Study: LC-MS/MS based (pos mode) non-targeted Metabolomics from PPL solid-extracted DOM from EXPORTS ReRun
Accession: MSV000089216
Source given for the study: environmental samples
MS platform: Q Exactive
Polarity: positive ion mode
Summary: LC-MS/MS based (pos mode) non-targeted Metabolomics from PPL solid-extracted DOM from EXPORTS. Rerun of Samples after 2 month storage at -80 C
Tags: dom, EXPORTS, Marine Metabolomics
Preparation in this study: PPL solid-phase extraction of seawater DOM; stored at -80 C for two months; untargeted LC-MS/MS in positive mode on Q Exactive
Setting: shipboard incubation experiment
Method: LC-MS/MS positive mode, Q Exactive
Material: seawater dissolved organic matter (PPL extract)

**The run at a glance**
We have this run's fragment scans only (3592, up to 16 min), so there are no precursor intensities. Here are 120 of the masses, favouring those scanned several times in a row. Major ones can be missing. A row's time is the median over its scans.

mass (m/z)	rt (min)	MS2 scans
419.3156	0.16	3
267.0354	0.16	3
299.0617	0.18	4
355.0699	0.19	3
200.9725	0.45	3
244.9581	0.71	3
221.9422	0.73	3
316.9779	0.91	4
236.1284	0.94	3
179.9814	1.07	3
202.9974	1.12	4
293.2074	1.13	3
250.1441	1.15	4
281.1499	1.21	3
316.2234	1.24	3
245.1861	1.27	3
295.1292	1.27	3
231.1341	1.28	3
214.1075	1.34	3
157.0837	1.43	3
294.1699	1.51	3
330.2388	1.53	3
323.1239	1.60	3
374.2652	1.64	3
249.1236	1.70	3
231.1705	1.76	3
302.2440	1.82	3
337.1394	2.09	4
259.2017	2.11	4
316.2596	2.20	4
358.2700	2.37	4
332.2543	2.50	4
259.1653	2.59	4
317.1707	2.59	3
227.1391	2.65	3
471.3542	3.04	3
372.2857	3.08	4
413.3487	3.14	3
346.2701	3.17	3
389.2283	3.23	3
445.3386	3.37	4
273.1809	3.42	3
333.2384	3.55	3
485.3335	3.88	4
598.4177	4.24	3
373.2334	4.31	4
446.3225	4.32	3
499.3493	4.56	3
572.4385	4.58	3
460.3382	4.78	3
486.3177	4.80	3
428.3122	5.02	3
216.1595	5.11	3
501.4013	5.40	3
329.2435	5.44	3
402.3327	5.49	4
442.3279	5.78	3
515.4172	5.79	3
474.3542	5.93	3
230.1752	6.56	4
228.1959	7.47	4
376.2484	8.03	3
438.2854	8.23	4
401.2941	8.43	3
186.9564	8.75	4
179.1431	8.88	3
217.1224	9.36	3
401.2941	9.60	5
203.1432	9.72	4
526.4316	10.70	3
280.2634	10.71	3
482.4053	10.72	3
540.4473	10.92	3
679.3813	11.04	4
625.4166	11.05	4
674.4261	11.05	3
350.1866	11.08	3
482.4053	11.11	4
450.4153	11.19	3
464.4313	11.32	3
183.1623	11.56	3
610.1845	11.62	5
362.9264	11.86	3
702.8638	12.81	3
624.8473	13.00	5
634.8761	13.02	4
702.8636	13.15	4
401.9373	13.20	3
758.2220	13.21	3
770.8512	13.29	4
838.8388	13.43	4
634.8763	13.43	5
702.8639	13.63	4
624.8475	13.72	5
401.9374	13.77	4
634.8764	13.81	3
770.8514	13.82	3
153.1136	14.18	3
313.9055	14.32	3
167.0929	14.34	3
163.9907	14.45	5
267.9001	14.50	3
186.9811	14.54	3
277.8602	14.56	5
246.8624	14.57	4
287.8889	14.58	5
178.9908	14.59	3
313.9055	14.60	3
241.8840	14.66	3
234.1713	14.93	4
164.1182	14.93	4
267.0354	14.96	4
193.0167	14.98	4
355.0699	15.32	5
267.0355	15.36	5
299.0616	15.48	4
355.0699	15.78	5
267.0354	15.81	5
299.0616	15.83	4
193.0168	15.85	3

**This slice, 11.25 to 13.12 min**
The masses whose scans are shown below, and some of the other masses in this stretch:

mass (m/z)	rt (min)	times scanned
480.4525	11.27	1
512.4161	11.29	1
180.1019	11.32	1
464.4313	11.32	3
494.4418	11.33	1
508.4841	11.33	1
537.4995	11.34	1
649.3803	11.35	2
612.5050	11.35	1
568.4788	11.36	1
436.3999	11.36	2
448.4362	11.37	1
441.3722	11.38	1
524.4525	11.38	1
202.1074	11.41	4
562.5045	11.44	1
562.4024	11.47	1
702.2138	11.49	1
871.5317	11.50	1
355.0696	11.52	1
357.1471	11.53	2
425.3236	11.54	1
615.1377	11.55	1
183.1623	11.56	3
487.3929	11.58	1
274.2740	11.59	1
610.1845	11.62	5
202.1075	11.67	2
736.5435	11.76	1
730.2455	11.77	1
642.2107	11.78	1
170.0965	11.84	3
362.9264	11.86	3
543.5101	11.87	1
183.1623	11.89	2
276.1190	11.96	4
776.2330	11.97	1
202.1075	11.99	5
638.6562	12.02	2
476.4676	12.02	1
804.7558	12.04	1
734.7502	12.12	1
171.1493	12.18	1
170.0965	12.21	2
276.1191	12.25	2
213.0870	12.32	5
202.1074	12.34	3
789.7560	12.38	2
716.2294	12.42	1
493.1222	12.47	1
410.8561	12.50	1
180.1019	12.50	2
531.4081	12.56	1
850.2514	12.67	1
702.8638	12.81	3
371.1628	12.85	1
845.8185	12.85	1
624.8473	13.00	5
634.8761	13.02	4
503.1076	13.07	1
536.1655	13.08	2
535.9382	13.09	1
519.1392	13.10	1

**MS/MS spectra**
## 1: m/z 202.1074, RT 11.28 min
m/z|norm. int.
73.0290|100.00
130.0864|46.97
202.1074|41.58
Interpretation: Composition C9H16NO4+; not identified further. (p = 0.99). Class: Carboxylic acids and derivatives.
Annotated peaks: 73.0290 C3H5O2+ | 130.0864 C6H12NO2+ | 202.1074 C9H16NO4+ (precursor)

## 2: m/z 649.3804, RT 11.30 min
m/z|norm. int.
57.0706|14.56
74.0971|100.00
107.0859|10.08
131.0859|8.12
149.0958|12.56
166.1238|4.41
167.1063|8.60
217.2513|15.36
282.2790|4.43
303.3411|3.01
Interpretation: Fragments with one fitting formula: 131.0859 C10H11+, 107.0859 C8H11+, 74.0971 C4H12N+, 57.0706 C4H9+.

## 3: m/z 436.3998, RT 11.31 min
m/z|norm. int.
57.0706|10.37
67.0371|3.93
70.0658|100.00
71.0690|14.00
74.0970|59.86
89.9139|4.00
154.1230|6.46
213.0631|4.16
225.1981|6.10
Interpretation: Composition C24H54NO5+; not identified further. (p = 0.97). Class: Organooxygen compounds. A better scan would help confirm this.
Annotated peaks: 57.0706 C4H9+ | 154.1230 C9H16NO+

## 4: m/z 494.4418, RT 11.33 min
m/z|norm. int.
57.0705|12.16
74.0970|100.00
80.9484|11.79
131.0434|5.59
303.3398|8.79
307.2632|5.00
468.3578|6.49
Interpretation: Fragments with one fitting formula: 74.0970 C4H12N+, 57.0705 C4H9+.

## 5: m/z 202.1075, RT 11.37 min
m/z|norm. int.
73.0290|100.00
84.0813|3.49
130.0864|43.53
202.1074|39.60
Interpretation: Composition C9H16NO4+; not identified further. (p = 0.99). Class: Carboxylic acids and derivatives.
Annotated peaks: 73.0290 C3H5O2+ | 130.0864 C6H12NO2+ | 202.1074 C9H16NO4+ (precursor)

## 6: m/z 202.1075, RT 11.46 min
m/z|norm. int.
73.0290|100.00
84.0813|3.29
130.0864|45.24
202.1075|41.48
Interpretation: Composition C9H16NO4+; not identified further. (p = 0.99). Class: Carboxylic acids and derivatives.
Annotated peaks: 73.0290 C3H5O2+ | 130.0864 C6H12NO2+ | 202.1075 C9H16NO4+ (precursor)

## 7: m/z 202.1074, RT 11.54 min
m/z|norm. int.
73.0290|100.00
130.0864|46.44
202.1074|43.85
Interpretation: Composition C9H16NO4+; not identified further. (p = 0.99). Class: Carboxylic acids and derivatives.
Annotated peaks: 73.0290 C3H5O2+ | 130.0864 C6H12NO2+ | 202.1074 C9H16NO4+ (precursor)

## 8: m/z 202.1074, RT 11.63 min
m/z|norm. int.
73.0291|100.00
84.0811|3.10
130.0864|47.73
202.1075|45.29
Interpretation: Composition C9H16NO4+; not identified further. (p = 0.99). Class: Carboxylic acids and derivatives.
Annotated peaks: 73.0291 C3H5O2+ | 130.0864 C6H12NO2+ | 202.1075 C9H16NO4+ (precursor)

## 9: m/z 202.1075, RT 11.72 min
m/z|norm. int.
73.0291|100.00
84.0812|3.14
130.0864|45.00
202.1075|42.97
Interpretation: Composition C9H16NO4+; not identified further. (p = 0.99). Class: Carboxylic acids and derivatives.
Annotated peaks: 73.0291 C3H5O2+ | 130.0864 C6H12NO2+ | 202.1075 C9H16NO4+ (precursor)

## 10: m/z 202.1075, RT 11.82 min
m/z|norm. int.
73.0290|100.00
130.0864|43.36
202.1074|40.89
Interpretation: Composition C9H16NO4+; not identified further. (p = 0.99). Class: Carboxylic acids and derivatives.
Annotated peaks: 73.0290 C3H5O2+ | 130.0864 C6H12NO2+ | 202.1074 C9H16NO4+ (precursor)

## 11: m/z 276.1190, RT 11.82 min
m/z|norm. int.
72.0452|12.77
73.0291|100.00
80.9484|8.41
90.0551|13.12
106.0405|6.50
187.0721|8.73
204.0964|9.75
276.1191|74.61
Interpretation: Composition C10H18N3O6+; not identified further. (p = 0.96).
Annotated peaks: 72.0452 C3H6NO+ | 73.0291 C3H5O2+ | 90.0551 C3H8NO2+ | 106.0405 C5H4N3+ | 187.0721 C7H11N2O4+ | 276.1191 C10H18N3O6+ (precursor)

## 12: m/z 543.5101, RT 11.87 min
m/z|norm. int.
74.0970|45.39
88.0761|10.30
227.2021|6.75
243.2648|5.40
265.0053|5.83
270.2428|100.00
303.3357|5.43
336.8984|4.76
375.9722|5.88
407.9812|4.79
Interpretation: Likely formula C32H63NO4 ([M+NH4]+, ion C32H67N2O4+). (p = 0.73).
Candidates for C32H63NO4 [M+NH4]+, with the chance of each: CCCCCCCCCCCCCCCC(=O)OCCN(CCO)C(=O)CCCCCCCCCCC (in silico), p=20% | other, p=80%
Annotated peaks: 74.0970 C4H12N+ | 88.0761 C4H10NO+ | 227.2021 C14H27O2+ | 270.2428 C16H32NO2+

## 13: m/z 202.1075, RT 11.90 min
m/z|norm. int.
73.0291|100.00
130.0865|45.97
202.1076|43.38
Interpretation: Composition C9H16NO4+; not identified further. (p = 0.99). Class: Carboxylic acids and derivatives.
Annotated peaks: 73.0291 C3H5O2+ | 130.0865 C6H12NO2+ | 202.1076 C9H16NO4+ (precursor)

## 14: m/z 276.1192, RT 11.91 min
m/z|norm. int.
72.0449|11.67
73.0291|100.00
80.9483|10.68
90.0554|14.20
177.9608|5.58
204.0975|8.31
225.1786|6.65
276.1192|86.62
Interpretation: Composition C10H18N3O6+; not identified further. (p = 0.96).
Annotated peaks: 72.0449 C3H6NO+ | 73.0291 C3H5O2+ | 90.0554 C3H8NO2+ | 204.0975 C7H14N3O4+ | 276.1192 C10H18N3O6+ (precursor)

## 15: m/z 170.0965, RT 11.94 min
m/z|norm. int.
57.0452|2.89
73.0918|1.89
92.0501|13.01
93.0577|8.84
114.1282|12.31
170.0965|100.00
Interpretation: Composition C12H12N+; not identified further. (p = 1.00). Class: Benzene and substituted derivatives.
Annotated peaks: 92.0501 C6H6N+ | 93.0577 C6H7N+• | 170.0965 C12H12N+ (precursor)

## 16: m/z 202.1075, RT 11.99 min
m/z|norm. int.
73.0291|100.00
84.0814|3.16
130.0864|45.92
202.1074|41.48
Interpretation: Composition C9H16NO4+; not identified further. (p = 0.99). Class: Carboxylic acids and derivatives.
Annotated peaks: 73.0291 C3H5O2+ | 130.0864 C6H12NO2+ | 202.1074 C9H16NO4+ (precursor)

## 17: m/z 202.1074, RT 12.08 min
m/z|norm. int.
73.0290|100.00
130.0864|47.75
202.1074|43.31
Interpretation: Composition C9H16NO4+; not identified further. (p = 0.99). Class: Carboxylic acids and derivatives.
Annotated peaks: 73.0290 C3H5O2+ | 130.0864 C6H12NO2+ | 202.1074 C9H16NO4+ (precursor)

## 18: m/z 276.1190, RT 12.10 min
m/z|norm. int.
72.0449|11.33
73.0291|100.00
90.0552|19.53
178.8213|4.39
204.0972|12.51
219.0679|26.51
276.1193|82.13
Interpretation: Composition C10H18N3O6+; not identified further. (p = 0.96).
Annotated peaks: 72.0449 C3H6NO+ | 73.0291 C3H5O2+ | 90.0552 C3H8NO2+ | 276.1193 C10H18N3O6+ (precursor)

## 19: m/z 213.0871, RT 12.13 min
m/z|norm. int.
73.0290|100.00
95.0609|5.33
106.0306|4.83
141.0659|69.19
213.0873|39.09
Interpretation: Composition C9H13N2O4+; not identified further. (p = 0.99).
Annotated peaks: 73.0290 C3H5O2+ | 95.0609 C5H7N2+ | 141.0659 C6H9N2O2+ | 213.0873 C9H13N2O4+ (precursor)

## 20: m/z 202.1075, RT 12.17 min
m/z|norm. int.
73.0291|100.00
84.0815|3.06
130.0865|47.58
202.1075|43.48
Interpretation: Composition C9H16NO4+; not identified further. (p = 0.99). Class: Carboxylic acids and derivatives.
Annotated peaks: 73.0291 C3H5O2+ | 130.0865 C6H12NO2+ | 202.1075 C9H16NO4+ (precursor)

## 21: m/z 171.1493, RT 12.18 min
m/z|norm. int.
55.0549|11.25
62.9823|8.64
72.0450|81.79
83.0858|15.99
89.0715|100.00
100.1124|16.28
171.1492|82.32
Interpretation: Likely formula C9H18N2O ([M+H]+, ion C9H19N2O+). (p = 0.93).
Annotated peaks: 55.0549 C4H7+ | 72.0450 C3H6NO+ | 83.0858 C6H11+ | 89.0715 C3H9N2O+ | 100.1124 C6H14N+ | 171.1492 C9H19N2O+ (precursor)

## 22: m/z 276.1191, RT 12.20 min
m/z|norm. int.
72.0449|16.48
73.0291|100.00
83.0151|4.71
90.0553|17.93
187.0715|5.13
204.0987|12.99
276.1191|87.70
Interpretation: Composition C10H18N3O6+; not identified further. (p = 0.96).
Annotated peaks: 72.0449 C3H6NO+ | 73.0291 C3H5O2+ | 90.0553 C3H8NO2+ | 187.0715 C7H11N2O4+ | 204.0987 C7H14N3O4+ | 276.1191 C10H18N3O6+ (precursor)

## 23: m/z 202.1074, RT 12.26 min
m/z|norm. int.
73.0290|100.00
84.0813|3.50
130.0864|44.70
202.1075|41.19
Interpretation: Composition C9H16NO4+; not identified further. (p = 0.99). Class: Carboxylic acids and derivatives.
Annotated peaks: 73.0290 C3H5O2+ | 130.0864 C6H12NO2+ | 202.1075 C9H16NO4+ (precursor)

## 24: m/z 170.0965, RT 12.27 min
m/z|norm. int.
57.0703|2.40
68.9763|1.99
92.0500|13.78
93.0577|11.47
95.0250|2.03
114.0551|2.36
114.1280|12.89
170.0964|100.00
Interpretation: Composition C12H12N+; not identified further. (p = 1.00). Class: Benzene and substituted derivatives.
Annotated peaks: 92.0500 C6H6N+ | 93.0577 C6H7N+• | 170.0964 C12H12N+ (precursor)

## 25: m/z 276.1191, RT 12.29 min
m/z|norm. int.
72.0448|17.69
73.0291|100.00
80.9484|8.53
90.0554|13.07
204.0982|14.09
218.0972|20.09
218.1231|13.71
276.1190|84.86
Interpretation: Composition C10H18N3O6+; not identified further. (p = 0.96).
Annotated peaks: 72.0448 C3H6NO+ | 73.0291 C3H5O2+ | 90.0554 C3H8NO2+ | 204.0982 C7H14N3O4+ | 276.1190 C10H18N3O6+ (precursor)

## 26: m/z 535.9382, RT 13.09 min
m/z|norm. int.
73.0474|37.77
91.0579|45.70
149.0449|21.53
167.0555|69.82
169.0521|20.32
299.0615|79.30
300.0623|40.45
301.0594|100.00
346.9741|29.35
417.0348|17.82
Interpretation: Fragments with one fitting formula: 149.0449 C5H9O5+.

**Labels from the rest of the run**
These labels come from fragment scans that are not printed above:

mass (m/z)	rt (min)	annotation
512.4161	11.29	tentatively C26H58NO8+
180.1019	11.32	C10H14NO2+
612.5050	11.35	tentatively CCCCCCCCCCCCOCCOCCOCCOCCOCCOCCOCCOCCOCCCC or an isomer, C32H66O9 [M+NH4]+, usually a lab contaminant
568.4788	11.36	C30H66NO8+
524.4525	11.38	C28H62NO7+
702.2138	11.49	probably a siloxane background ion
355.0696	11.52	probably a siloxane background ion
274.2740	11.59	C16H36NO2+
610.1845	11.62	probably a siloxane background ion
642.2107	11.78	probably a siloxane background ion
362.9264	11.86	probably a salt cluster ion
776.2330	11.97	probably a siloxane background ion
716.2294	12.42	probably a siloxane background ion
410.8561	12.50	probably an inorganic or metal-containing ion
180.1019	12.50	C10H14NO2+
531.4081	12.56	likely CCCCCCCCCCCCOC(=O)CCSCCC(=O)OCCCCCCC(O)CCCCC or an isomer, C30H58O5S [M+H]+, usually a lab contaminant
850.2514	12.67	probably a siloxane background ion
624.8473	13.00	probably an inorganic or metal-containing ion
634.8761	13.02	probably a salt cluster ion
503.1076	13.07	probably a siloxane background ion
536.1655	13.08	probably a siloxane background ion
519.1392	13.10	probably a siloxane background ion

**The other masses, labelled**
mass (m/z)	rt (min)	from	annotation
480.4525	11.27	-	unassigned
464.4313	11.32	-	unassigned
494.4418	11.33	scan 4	unassigned
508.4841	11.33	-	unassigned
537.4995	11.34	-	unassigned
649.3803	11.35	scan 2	unassigned
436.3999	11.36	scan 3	probably C24H54NO5+
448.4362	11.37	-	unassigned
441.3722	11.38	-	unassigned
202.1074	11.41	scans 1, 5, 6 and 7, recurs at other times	C9H16NO4+ (perhaps background, or a peak's tail)
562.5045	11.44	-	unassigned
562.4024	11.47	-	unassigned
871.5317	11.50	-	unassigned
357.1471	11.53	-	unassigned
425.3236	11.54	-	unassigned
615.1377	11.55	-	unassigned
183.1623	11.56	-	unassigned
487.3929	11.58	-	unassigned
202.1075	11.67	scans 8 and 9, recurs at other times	C9H16NO4+ (perhaps background, or a peak's tail)
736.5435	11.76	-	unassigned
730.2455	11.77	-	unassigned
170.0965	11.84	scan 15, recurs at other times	C12H12N+ (perhaps background, or a peak's tail)
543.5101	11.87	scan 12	probably C32H63NO4 [M+NH4]+
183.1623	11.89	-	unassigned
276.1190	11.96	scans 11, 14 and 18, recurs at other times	C10H18N3O6+ (perhaps background, or a peak's tail)
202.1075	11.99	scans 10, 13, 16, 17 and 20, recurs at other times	C9H16NO4+ (perhaps background, or a peak's tail)
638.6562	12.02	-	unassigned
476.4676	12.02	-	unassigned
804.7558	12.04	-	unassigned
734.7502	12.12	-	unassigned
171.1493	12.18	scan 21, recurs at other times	probably C9H18N2O [M+H]+ (perhaps background, or a peak's tail)
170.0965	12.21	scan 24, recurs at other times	C12H12N+ (perhaps background, or a peak's tail)
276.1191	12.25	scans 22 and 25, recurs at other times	C10H18N3O6+ (perhaps background, or a peak's tail)
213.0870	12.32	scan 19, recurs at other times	C9H13N2O4+ (perhaps background, or a peak's tail)
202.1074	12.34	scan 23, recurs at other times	C9H16NO4+ (perhaps background, or a peak's tail)
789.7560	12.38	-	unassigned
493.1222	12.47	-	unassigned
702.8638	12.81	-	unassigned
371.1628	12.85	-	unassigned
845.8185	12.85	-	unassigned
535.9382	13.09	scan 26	unassigned